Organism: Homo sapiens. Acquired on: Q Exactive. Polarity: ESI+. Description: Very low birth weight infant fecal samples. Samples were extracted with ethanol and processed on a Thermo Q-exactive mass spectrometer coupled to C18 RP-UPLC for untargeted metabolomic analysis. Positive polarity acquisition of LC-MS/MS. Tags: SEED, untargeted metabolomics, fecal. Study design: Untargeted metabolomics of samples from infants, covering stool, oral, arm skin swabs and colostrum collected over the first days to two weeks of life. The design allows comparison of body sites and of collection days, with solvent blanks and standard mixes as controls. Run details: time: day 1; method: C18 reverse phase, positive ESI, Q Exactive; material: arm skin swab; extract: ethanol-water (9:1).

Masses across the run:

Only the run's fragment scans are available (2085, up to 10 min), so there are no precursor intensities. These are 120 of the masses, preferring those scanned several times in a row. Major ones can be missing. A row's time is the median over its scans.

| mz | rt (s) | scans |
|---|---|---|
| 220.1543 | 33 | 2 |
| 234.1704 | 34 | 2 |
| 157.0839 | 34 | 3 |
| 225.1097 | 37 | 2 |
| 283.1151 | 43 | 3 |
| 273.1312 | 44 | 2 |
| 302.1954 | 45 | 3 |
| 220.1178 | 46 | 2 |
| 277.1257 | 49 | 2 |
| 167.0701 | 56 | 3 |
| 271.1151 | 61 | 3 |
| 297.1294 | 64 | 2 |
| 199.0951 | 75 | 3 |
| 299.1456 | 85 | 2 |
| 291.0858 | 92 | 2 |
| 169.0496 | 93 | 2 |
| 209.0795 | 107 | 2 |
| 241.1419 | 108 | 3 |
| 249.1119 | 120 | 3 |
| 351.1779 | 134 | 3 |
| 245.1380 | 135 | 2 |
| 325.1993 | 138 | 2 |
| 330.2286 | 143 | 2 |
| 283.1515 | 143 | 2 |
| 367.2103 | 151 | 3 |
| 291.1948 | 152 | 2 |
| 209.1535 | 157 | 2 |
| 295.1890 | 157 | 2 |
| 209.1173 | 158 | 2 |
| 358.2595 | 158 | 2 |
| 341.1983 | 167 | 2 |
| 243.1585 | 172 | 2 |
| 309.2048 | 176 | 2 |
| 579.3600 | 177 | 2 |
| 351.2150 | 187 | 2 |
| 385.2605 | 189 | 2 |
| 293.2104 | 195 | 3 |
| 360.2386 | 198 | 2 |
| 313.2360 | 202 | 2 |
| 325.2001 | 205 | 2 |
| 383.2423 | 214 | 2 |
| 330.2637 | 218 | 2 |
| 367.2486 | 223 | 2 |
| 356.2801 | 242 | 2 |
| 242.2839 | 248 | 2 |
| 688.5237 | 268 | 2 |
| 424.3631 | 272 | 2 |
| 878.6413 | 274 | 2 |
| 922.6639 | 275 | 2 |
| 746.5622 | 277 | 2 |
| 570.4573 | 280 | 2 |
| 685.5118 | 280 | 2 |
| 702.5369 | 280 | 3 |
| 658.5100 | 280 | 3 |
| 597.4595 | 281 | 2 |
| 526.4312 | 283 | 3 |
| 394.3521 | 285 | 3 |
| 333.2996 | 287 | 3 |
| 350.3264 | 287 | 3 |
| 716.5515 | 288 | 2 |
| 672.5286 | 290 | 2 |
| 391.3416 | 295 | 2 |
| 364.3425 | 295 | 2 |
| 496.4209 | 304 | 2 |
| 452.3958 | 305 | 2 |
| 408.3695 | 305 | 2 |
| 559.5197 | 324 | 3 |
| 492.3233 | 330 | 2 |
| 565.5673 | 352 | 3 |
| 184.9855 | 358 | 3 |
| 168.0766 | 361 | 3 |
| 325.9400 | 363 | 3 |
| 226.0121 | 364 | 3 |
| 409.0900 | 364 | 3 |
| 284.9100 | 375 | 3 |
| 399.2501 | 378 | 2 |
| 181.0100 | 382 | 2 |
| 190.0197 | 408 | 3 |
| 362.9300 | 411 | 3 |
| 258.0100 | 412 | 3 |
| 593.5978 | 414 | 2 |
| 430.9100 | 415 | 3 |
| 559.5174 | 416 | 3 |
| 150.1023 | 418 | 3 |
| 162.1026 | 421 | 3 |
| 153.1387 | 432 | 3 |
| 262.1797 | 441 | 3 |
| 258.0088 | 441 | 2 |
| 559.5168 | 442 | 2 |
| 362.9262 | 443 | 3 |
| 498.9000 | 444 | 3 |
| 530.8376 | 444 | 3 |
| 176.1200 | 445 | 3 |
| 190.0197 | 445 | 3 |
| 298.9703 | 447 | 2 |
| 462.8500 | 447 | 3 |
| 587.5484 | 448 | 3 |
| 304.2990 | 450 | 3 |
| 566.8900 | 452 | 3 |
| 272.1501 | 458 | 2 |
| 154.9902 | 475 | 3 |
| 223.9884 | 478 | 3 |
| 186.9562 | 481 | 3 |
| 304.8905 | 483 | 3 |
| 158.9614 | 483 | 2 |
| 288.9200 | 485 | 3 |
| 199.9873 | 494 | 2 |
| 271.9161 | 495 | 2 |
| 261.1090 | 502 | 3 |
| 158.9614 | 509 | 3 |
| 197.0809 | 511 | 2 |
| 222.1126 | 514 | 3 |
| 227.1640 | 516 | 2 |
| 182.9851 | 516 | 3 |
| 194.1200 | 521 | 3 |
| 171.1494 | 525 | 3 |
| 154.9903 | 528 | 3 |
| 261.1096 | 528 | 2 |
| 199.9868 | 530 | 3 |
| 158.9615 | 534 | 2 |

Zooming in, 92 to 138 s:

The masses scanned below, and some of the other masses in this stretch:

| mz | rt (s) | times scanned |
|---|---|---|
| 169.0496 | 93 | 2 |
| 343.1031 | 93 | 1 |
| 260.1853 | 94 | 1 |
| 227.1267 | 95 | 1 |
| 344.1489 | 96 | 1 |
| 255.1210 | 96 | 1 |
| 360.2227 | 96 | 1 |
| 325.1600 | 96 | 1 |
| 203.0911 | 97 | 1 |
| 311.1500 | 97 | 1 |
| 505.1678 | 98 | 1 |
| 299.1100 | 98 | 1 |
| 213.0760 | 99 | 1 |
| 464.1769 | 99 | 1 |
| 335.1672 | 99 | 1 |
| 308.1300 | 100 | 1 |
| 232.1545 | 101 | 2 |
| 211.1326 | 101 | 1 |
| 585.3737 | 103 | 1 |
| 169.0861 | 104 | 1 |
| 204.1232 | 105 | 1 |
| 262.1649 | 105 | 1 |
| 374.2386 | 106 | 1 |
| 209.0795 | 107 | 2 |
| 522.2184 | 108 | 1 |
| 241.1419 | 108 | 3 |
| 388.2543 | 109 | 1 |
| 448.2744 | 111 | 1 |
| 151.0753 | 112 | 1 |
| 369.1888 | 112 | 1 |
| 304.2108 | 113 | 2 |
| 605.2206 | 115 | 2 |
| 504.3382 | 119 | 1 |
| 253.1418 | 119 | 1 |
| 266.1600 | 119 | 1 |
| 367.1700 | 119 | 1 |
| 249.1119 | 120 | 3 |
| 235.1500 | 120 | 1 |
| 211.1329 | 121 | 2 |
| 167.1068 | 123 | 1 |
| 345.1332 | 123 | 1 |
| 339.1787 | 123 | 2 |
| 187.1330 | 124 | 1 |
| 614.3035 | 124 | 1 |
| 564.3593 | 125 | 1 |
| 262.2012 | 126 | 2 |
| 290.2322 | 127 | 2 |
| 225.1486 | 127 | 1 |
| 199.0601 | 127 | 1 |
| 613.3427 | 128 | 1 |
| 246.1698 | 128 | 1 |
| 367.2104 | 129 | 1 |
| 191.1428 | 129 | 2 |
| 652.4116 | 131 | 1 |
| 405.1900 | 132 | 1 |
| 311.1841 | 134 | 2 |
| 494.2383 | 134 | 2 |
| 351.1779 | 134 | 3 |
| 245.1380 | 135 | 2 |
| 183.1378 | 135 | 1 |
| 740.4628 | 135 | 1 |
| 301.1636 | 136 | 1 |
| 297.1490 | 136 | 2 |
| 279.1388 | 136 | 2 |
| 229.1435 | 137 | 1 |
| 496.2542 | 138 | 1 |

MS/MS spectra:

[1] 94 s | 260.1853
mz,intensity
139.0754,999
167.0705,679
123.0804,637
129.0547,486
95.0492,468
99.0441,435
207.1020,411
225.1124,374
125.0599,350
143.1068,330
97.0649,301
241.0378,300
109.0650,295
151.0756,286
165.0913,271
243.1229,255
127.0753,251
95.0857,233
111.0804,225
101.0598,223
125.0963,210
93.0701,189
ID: Ion C13H26NO4+, likely [M+NH4]+ of C13H22O4; structure open. A better scan would help confirm this.
Peak assignments: 93.0701 C7H9+; 95.0492 C6H7O+; 95.0857 C7H11+; 97.0649 C6H9O+; 99.0441 C5H7O2+; 101.0598 C5H9O2+; 109.0650 C7H9O+; 111.0804 C7H11O+; 125.0599 C7H9O2+; 127.0753 C7H11O2+; 129.0547 C6H9O3+; 139.0754 C8H11O2+; 143.1068 C8H15O2+; 165.0913 C10H13O2+

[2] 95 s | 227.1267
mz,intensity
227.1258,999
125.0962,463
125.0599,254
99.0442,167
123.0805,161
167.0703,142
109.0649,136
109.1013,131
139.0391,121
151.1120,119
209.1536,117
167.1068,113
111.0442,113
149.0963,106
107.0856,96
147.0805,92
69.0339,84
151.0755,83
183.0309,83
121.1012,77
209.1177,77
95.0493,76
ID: Formula candidates: C12H19O4+, score 0.83. Under C12H19O4+: assigned ions: 209.1177 C12H17O3+, 167.1068 C10H15O2+, 167.0703 C9H11O3+, 151.1120 C10H15O+, 151.0755 C9H11O2+, 149.0963 C10H13O+, 147.0805 C10H11O+, 139.0391 C7H7O3+, 125.0599 C7H9O2+, 111.0442 C6H7O2+, 109.1013 C8H13+, 109.0649 C7H9O+, 107.0856 C8H11+, 99.0442 C5H7O2+, 95.0493 C6H7O+, 69.0339 C4H5O+.

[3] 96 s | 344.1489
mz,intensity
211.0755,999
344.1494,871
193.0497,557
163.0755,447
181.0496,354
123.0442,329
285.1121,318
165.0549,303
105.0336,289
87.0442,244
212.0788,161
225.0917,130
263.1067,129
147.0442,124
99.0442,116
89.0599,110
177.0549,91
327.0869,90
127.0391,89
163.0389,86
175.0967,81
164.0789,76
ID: Ion C19H22NO5+, likely [M+NH4]+ of C19H18O5; structure open.
Peak assignments: 87.0442 C4H7O2+; 99.0442 C5H7O2+; 105.0336 C7H5O+; 123.0442 C7H7O2+; 127.0391 C6H7O3+; 147.0442 C9H7O2+; 163.0389 C9H7O3+; 163.0755 C10H11O2+; 165.0549 C9H9O3+; 175.0967 C8H15O4+; 177.0549 C10H9O3+; 181.0496 C9H9O4+; 193.0497 C10H9O4+; 211.0755 C14H11O2+; 225.0917 C15H13O2+; 263.1067 C18H15O2+; 285.1121 C17H17O4+; 344.1494 C19H22NO5+ (precursor)

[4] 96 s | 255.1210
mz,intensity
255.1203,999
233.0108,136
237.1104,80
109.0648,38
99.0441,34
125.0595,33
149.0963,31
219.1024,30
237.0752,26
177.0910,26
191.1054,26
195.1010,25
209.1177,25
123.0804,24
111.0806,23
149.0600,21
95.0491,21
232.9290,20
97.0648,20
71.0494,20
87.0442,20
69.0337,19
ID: Ion C11H20NaO5+, likely [M+Na]+ of C11H20O5; structure open. A better scan would help confirm this.
Peak assignments: 69.0337 C4H5O+; 71.0494 C4H7O+; 87.0442 C4H7O2+; 95.0491 C6H7O+; 97.0648 C6H9O+; 99.0441 C5H7O2+; 109.0648 C7H9O+; 111.0806 C7H11O+; 125.0595 C7H9O2+; 149.0600 C9H9O2+; 149.0963 C10H13O+; 177.0910 C11H13O2+; 191.1054 C10H16NaO2+; 195.1010 C11H15O3+; 237.1104 C11H18NaO4+; 255.1203 C11H20NaO5+ (precursor)

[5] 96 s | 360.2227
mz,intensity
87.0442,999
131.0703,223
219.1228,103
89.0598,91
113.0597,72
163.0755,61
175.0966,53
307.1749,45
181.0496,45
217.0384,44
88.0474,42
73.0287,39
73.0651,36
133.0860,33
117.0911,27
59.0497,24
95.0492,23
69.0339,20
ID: Tentative composition C14H34NO9+.
Peak assignments: 87.0442 C4H7O2+; 89.0598 C4H9O2+; 113.0597 C6H9O2+; 131.0703 C6H11O3+; 163.0755 C10H11O2+; 175.0966 C8H15O4+; 181.0496 C9H9O4+; 307.1749 C14H27O7+

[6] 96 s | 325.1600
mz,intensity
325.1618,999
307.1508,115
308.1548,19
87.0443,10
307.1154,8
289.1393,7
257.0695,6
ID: Ion C15H26NaO6+, likely [M+Na]+ of C15H26O6; structure open.
Peak assignments: 87.0443 C4H7O2+; 307.1508 C15H24NaO5+; 325.1618 C15H26NaO6+ (precursor)

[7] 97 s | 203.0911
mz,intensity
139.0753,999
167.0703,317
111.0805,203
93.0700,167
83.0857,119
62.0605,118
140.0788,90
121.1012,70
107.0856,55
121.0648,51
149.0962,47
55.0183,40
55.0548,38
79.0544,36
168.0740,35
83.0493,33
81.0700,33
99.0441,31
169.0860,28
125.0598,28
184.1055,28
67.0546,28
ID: Ion C9H15O5+, likely [M+H]+ of C9H14O5; structure open.
Peak assignments: 83.0857 C6H11+; 93.0700 C7H9+; 107.0856 C8H11+; 111.0805 C7H11O+; 121.0648 C8H9O+; 139.0753 C8H11O2+; 167.0703 C9H11O3+

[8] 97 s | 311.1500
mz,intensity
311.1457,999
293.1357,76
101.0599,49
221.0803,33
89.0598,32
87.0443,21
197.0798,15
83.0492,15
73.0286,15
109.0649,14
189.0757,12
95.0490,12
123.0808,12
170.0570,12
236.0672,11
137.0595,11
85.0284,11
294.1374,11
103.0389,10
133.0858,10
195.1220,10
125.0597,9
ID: Fragments with one fitting formula: 103.0389 C4H7O3+, 89.0598 C4H9O2+, 87.0443 C4H7O2+, 85.0284 C4H5O2+, 73.0286 C3H5O2+.

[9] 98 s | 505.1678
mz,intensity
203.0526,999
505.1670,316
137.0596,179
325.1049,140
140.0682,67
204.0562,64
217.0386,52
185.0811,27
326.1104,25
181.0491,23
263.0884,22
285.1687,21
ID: Tentatively Hovetrichoside A, COc1cc(C(CO)C(OC2OC(CO)C(O)C(O)C2O)c2ccc(O)c(OC)c2)ccc1O or a related isomer (C23H30O11, [M+Na]+). Class: Stilbenes.
Peak assignments: 137.0596 C8H9O2+; 203.0526 C6H12NaO6+; 325.1049 C17H18NaO5+; 505.1670 C23H30NaO11+ (precursor)

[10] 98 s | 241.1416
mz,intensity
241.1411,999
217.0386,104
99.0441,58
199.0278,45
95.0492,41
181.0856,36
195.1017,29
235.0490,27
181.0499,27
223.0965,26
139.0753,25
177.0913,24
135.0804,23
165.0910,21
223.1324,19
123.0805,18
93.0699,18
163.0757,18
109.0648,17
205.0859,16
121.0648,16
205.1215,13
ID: Tentative composition C11H22NaO4+. Another ion of the same compound would help confirm this.

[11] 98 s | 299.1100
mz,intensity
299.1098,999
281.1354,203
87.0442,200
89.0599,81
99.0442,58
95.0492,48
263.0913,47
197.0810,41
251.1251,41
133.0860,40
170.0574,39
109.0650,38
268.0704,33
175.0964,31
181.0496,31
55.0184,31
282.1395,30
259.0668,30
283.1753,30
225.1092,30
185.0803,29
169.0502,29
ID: Precursor loses C2H2O3 to 225.1092. Fragments with one fitting formula: 89.0599 C4H9O2+, 87.0442 C4H7O2+, 55.0184 C3H3O+.

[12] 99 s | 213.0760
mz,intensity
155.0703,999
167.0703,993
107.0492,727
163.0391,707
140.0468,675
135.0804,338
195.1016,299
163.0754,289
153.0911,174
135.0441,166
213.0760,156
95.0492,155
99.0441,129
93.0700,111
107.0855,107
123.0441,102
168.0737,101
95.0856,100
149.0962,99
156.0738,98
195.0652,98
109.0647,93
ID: [M+H]+ of C10H12O5; best candidate, uncertain: Danielone, COc1cc(C(=O)CO)cc(OC)c1O.
Chance of each structure for C10H12O5 [M+H]+: Danielone, COc1cc(C(=O)CO)cc(OC)c1O (0.67); something else (0.33)
Peak assignments: 93.0700 C7H9+; 95.0492 C6H7O+; 95.0856 C7H11+; 99.0441 C5H7O2+; 107.0492 C7H7O+; 107.0855 C8H11+; 109.0647 C7H9O+; 123.0441 C7H7O2+; 135.0441 C8H7O2+; 135.0804 C9H11O+; 140.0468 C7H8O3+•; 155.0703 C8H11O3+; 163.0391 C9H7O3+; 167.0703 C9H11O3+; 195.0652 C10H11O4+; 213.0760 C10H13O5+ (precursor)

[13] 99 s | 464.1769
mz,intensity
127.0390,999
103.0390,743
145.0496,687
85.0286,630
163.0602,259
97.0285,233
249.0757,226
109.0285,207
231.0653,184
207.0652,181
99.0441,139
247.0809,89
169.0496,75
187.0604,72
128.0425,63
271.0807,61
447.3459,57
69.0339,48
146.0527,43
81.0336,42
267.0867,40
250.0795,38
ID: Tentatively COc1cc(OC2OC(COC(=O)CC(C)(O)CC(=O)O)C(O)C(O)C2O)ccc1O or a related isomer (C19H26O12, [M+NH4]+).
Chance of each structure for C19H26O12 [M+NH4]+: COc1cc(OC2OC(COC(=O)CC(C)(O)CC(=O)O)C(O)C(O)C2O)ccc1O (0.28); something else (0.72)
Peak assignments: 69.0339 C4H5O+; 81.0336 C5H5O+; 85.0286 C4H5O2+; 97.0285 C5H5O2+; 99.0441 C5H7O2+; 103.0390 C4H7O3+; 109.0285 C6H5O2+; 127.0390 C6H7O3+; 145.0496 C6H9O4+; 163.0602 C6H11O5+; 169.0496 C8H9O4+; 187.0604 C8H11O5+; 207.0652 C11H11O4+; 231.0653 C13H11O4+; 247.0809 C10H15O7+; 249.0757 C13H13O5+; 271.0807 C12H15O7+

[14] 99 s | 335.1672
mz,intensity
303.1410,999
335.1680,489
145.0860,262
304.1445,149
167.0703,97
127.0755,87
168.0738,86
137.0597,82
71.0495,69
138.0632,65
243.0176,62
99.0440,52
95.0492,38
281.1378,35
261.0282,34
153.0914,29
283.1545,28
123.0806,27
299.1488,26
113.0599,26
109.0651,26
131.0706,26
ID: Tentative composition C13H28NaO8+.
Peak assignments: 71.0495 C4H7O+; 99.0440 C5H7O2+; 127.0755 C7H11O2+; 137.0597 C8H9O2+; 145.0860 C7H13O3+; 167.0703 C9H11O3+; 303.1410 C12H24NaO7+; 335.1680 C13H28NaO8+ (precursor)

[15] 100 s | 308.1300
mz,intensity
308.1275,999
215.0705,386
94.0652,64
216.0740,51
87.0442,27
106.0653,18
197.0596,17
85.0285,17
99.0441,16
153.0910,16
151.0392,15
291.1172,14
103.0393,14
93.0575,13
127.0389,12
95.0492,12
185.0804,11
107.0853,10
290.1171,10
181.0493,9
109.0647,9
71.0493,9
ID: Formula candidates: C19H18NO3+, score 0.55; C16H22NO3S+, score 0.09. The first would be C19H17NO3 as [M+H]+. Under C19H18NO3+: assigned ions: 215.0705 C13H11O3+, 197.0596 C13H9O2+, 153.0910 C9H13O2+, 106.0653 C7H8N+, 99.0441 C5H7O2+, 94.0652 C6H8N+, 87.0442 C4H7O2+, 85.0285 C4H5O2+.

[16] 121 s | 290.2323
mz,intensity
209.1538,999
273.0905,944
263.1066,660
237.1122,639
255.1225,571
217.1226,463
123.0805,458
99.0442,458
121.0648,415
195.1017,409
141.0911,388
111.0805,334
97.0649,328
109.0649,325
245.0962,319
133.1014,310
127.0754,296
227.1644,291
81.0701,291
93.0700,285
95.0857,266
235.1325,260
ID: Tentative composition C15H32NO4+.
Peak assignments: 81.0701 C6H9+; 93.0700 C7H9+; 95.0857 C7H11+; 97.0649 C6H9O+; 99.0442 C5H7O2+; 109.0649 C7H9O+; 111.0805 C7H11O+; 121.0648 C8H9O+; 127.0754 C7H11O2+; 133.1014 C10H13+; 141.0911 C8H13O2+; 209.1538 C13H21O2+; 227.1644 C13H23O3+

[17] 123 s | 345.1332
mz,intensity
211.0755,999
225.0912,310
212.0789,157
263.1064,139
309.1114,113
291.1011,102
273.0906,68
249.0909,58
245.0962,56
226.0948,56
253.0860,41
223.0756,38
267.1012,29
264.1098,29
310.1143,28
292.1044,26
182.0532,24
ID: Ion C19H21O6+, likely [M+H]+ of C19H20O6; structure open.
Chance of each structure for C19H20O6 [M+H]+: carpinontriol B, O=C1CCc2ccc(O)c(c2)-c2cc(ccc2O)CC(O)C(O)C1O (0.13); Carpinontriol A, O=C1CC(O)C(O)Cc2ccc(O)c(c2)-c2cc(ccc2O)CC1O (0.11); O=C1CC(O)Cc2ccc(O)c(c2)-c2cc(ccc2O)CC(O)C1O (0.04); something else (0.72)
Peak assignments: 211.0755 C14H11O2+; 225.0912 C15H13O2+; 245.0962 C18H13O+; 249.0909 C17H13O2+; 253.0860 C16H13O3+; 263.1064 C18H15O2+; 273.0906 C19H13O2+; 291.1011 C19H15O3+; 309.1114 C19H17O4+

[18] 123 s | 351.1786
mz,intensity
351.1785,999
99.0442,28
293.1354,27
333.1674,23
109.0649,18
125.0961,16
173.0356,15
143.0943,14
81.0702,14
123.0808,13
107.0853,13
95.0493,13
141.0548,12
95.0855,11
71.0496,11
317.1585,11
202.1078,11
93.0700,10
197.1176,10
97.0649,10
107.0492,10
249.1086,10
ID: Tentative composition C17H28NaO6+.
Peak assignments: 71.0496 C4H7O+; 81.0702 C6H9+; 93.0700 C7H9+; 95.0493 C6H7O+; 95.0855 C7H11+; 97.0649 C6H9O+; 99.0442 C5H7O2+; 107.0492 C7H7O+; 107.0853 C8H11+; 109.0649 C7H9O+; 141.0548 C7H9O3+; 197.1176 C11H17O3+; 249.1086 C12H18NaO4+; 293.1354 C14H22NaO5+; 333.1674 C17H26NaO5+; 351.1785 C17H28NaO6+ (precursor)

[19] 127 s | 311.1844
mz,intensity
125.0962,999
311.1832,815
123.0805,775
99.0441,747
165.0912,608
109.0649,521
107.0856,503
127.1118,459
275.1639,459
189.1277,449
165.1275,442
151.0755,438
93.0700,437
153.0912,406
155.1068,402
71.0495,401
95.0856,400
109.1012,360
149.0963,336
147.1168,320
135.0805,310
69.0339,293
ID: Tentative composition C17H27O5+.
Peak assignments: 69.0339 C4H5O+; 71.0495 C4H7O+; 93.0700 C7H9+; 95.0856 C7H11+; 99.0441 C5H7O2+; 107.0856 C8H11+; 109.0649 C7H9O+; 109.1012 C8H13+; 127.1118 C8H15O+; 135.0805 C9H11O+; 147.1168 C11H15+; 149.0963 C10H13O+; 151.0755 C9H11O2+; 153.0912 C9H13O2+; 155.1068 C9H15O2+; 165.0912 C10H13O2+; 165.1275 C11H17O+; 189.1277 C13H17O+; 275.1639 C17H23O3+; 311.1832 C17H27O5+ (precursor)

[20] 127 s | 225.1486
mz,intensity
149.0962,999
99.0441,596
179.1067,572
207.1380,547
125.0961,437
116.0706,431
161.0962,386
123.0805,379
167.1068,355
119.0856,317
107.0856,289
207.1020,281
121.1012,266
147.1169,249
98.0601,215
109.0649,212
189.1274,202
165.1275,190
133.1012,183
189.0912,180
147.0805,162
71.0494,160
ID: Ion C13H21O3+, likely [M+H]+ of C13H20O3; structure open.
Peak assignments: 71.0494 C4H7O+; 99.0441 C5H7O2+; 107.0856 C8H11+; 109.0649 C7H9O+; 119.0856 C9H11+; 133.1012 C10H13+; 147.0805 C10H11O+; 147.1169 C11H15+; 149.0962 C10H13O+; 161.0962 C11H13O+; 165.1275 C11H17O+; 167.1068 C10H15O2+; 179.1067 C11H15O2+; 189.1274 C13H17O+; 207.1380 C13H19O2+

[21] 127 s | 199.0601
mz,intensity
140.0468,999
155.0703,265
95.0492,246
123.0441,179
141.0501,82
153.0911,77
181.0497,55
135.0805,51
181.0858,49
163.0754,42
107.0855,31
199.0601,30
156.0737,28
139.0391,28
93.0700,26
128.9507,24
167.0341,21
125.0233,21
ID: Level 3: C9H10O5 | [M+H]+ | Syringic acid or isomer | c1c(C(=O)O)cc(OC)c(O)c1OC. Belongs to Benzenoids / Benzene and substituted derivatives.
Peak assignments: 95.0492 C6H7O+; 123.0441 C7H7O2+; 125.0233 C6H5O3+; 139.0391 C7H7O3+; 140.0468 C7H8O3+•; 155.0703 C8H11O3+; 167.0341 C8H7O4+; 181.0497 C9H9O4+; 199.0601 C9H11O5+ (precursor)

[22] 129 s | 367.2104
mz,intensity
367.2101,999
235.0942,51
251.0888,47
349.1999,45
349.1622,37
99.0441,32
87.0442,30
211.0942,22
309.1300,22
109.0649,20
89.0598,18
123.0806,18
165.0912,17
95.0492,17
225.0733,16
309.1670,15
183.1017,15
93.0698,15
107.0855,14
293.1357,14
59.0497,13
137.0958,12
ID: Ion C20H31O6+, likely [M+H]+ of C20H30O6; structure open. A better scan would help confirm this.
Peak assignments: 59.0497 C3H7O+; 87.0442 C4H7O2+; 89.0598 C4H9O2+; 93.0698 C7H9+; 95.0492 C6H7O+; 99.0441 C5H7O2+; 107.0855 C8H11+; 109.0649 C7H9O+; 137.0958 C9H13O+; 165.0912 C10H13O2+; 183.1017 C10H15O3+; 349.1999 C20H29O5+; 367.2101 C20H31O6+ (precursor)

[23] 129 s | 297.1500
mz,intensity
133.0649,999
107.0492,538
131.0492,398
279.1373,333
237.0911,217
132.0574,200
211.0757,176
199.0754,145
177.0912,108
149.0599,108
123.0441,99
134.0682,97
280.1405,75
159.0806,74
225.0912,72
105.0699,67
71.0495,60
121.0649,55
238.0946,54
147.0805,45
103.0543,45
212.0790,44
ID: Ion C19H21O3+, likely [M+H]+ of C19H20O3; structure open.
Peak assignments: 71.0495 C4H7O+; 103.0543 C8H7+; 105.0699 C8H9+; 107.0492 C7H7O+; 121.0649 C8H9O+; 123.0441 C7H7O2+; 131.0492 C9H7O+; 132.0574 C9H8O+•; 133.0649 C9H9O+; 147.0805 C10H11O+; 149.0599 C9H9O2+; 159.0806 C11H11O+; 177.0912 C11H13O2+; 199.0754 C13H11O2+; 211.0757 C14H11O2+; 225.0912 C15H13O2+; 237.0911 C16H13O2+; 279.1373 C19H19O2+

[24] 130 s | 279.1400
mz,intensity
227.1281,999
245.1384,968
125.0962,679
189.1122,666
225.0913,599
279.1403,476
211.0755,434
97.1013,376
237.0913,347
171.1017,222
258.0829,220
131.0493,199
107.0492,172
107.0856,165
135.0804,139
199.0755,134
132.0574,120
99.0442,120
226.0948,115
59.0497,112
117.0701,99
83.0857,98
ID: Elutes with scan 23, and the two masses fit one molecule, C19H20O3, as [M+H]+ there and [M+H-H2O]+ here. That would make the ion C19H19O2+.
Peak assignments: 59.0497 C3H7O+; 83.0857 C6H11+; 97.1013 C7H13+; 99.0442 C5H7O2+; 107.0492 C7H7O+; 107.0856 C8H11+; 117.0701 C9H9+; 131.0493 C9H7O+; 132.0574 C9H8O+•; 135.0804 C9H11O+; 199.0755 C13H11O2+; 211.0755 C14H11O2+; 225.0913 C15H13O2+; 237.0913 C16H13O2+; 279.1403 C19H19O2+ (precursor)

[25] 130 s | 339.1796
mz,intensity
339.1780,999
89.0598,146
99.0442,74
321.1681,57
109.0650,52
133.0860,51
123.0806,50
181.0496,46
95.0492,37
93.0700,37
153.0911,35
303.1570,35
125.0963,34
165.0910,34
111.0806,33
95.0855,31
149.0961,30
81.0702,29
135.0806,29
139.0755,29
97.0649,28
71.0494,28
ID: Tentative composition C16H28NaO6+. A better scan would help confirm this.
Peak assignments: 71.0494 C4H7O+; 81.0702 C6H9+; 89.0598 C4H9O2+; 93.0700 C7H9+; 95.0492 C6H7O+; 95.0855 C7H11+; 97.0649 C6H9O+; 99.0442 C5H7O2+; 109.0650 C7H9O+; 111.0806 C7H11O+; 133.0860 C6H13O3+; 135.0806 C9H11O+; 139.0755 C8H11O2+; 149.0961 C10H13O+; 153.0911 C9H13O2+; 165.0910 C10H13O2+; 181.0496 C9H9O4+; 321.1681 C16H26NaO5+; 339.1780 C16H28NaO6+ (precursor)

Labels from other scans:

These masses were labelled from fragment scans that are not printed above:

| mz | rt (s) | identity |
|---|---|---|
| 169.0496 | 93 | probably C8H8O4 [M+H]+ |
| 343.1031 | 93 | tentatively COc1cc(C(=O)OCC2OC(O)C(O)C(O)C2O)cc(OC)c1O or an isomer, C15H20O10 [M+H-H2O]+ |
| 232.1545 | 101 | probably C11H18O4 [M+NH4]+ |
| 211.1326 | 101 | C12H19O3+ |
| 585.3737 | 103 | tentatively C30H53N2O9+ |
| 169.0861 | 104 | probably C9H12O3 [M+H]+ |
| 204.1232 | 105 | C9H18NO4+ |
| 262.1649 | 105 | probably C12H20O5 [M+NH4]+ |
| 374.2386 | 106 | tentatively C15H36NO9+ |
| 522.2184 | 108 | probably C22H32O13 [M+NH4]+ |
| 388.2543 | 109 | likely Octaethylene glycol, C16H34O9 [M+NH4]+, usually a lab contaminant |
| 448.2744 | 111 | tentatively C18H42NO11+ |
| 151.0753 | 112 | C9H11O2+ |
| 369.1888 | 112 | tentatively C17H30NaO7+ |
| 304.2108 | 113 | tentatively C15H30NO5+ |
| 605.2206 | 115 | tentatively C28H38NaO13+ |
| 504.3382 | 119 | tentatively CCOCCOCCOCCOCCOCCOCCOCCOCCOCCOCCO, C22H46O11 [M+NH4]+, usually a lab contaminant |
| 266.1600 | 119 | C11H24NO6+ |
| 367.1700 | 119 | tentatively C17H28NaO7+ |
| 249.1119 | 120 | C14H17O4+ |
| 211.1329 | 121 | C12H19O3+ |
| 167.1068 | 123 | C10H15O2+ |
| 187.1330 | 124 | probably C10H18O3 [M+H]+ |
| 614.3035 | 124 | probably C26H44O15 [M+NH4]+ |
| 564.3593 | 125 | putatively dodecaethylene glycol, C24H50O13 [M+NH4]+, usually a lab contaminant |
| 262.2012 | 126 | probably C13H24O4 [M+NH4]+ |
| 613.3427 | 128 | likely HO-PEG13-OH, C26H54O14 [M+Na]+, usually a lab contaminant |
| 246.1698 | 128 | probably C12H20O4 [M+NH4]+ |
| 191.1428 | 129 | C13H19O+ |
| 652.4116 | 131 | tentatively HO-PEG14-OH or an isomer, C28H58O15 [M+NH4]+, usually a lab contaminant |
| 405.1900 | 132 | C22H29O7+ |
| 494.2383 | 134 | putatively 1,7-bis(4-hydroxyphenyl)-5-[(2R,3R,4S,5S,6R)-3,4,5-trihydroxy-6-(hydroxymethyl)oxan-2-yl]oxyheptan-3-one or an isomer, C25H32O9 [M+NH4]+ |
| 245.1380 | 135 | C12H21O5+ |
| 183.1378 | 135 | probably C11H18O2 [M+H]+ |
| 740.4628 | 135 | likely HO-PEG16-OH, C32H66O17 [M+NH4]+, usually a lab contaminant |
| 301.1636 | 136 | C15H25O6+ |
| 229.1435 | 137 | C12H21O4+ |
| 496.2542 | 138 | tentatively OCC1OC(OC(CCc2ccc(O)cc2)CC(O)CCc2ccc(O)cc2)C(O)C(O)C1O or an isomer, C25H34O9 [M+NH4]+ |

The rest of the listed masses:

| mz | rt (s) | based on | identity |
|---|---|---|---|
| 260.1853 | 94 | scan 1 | probably C13H22O4 [M+NH4]+ |
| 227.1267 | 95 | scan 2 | unassigned |
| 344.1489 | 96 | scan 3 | probably C19H18O5 [M+NH4]+ |
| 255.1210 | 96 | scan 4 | probably C11H20O5 [M+Na]+ |
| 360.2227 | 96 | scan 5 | tentatively C14H34NO9+ |
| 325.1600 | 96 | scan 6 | probably C15H26O6 [M+Na]+ |
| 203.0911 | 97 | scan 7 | probably C9H14O5 [M+H]+ |
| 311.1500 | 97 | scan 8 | unassigned |
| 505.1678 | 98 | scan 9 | tentatively Hovetrichoside A or an isomer, C23H30O11 [M+Na]+ |
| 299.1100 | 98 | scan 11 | unassigned |
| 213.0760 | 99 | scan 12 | tentatively Danielone, C10H12O5 [M+H]+ |
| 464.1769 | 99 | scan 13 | tentatively COc1cc(OC2OC(COC(=O)CC(C)(O)CC(=O)O)C(O)C(O)C2O)ccc1O or an isomer, C19H26O12 [M+NH4]+ |
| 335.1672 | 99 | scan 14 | tentatively C13H28NaO8+ |
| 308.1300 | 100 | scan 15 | unassigned |
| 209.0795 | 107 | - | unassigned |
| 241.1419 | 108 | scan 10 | tentatively C11H22NaO4+ |
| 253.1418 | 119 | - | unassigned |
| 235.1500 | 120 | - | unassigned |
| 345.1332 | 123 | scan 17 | probably C19H20O6 [M+H]+ |
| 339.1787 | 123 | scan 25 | tentatively C16H28NaO6+ |
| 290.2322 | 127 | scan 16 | tentatively C15H32NO4+ |
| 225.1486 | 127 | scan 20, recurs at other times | probably C13H20O3 [M+H]+ (perhaps background, or a peak's tail) |
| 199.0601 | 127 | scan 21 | tentatively Syringic acid or an isomer, C9H10O5 [M+H]+ |
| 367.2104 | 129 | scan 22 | probably C20H30O6 [M+H]+ |
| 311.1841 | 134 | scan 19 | tentatively C17H27O5+ |
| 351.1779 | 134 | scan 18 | tentatively C17H28NaO6+ |
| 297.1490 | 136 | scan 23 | probably C19H20O3 [M+H]+ |
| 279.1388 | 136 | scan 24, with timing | probably [M+H-H2O]+ of the molecule that gives 297.1490 (C19H20O3) |

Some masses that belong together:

- At 136 s, 2 masses probably come from one molecule, C19H20O3: 297.1490 [M+H]+ and 279.1388 [M+H-H2O]+.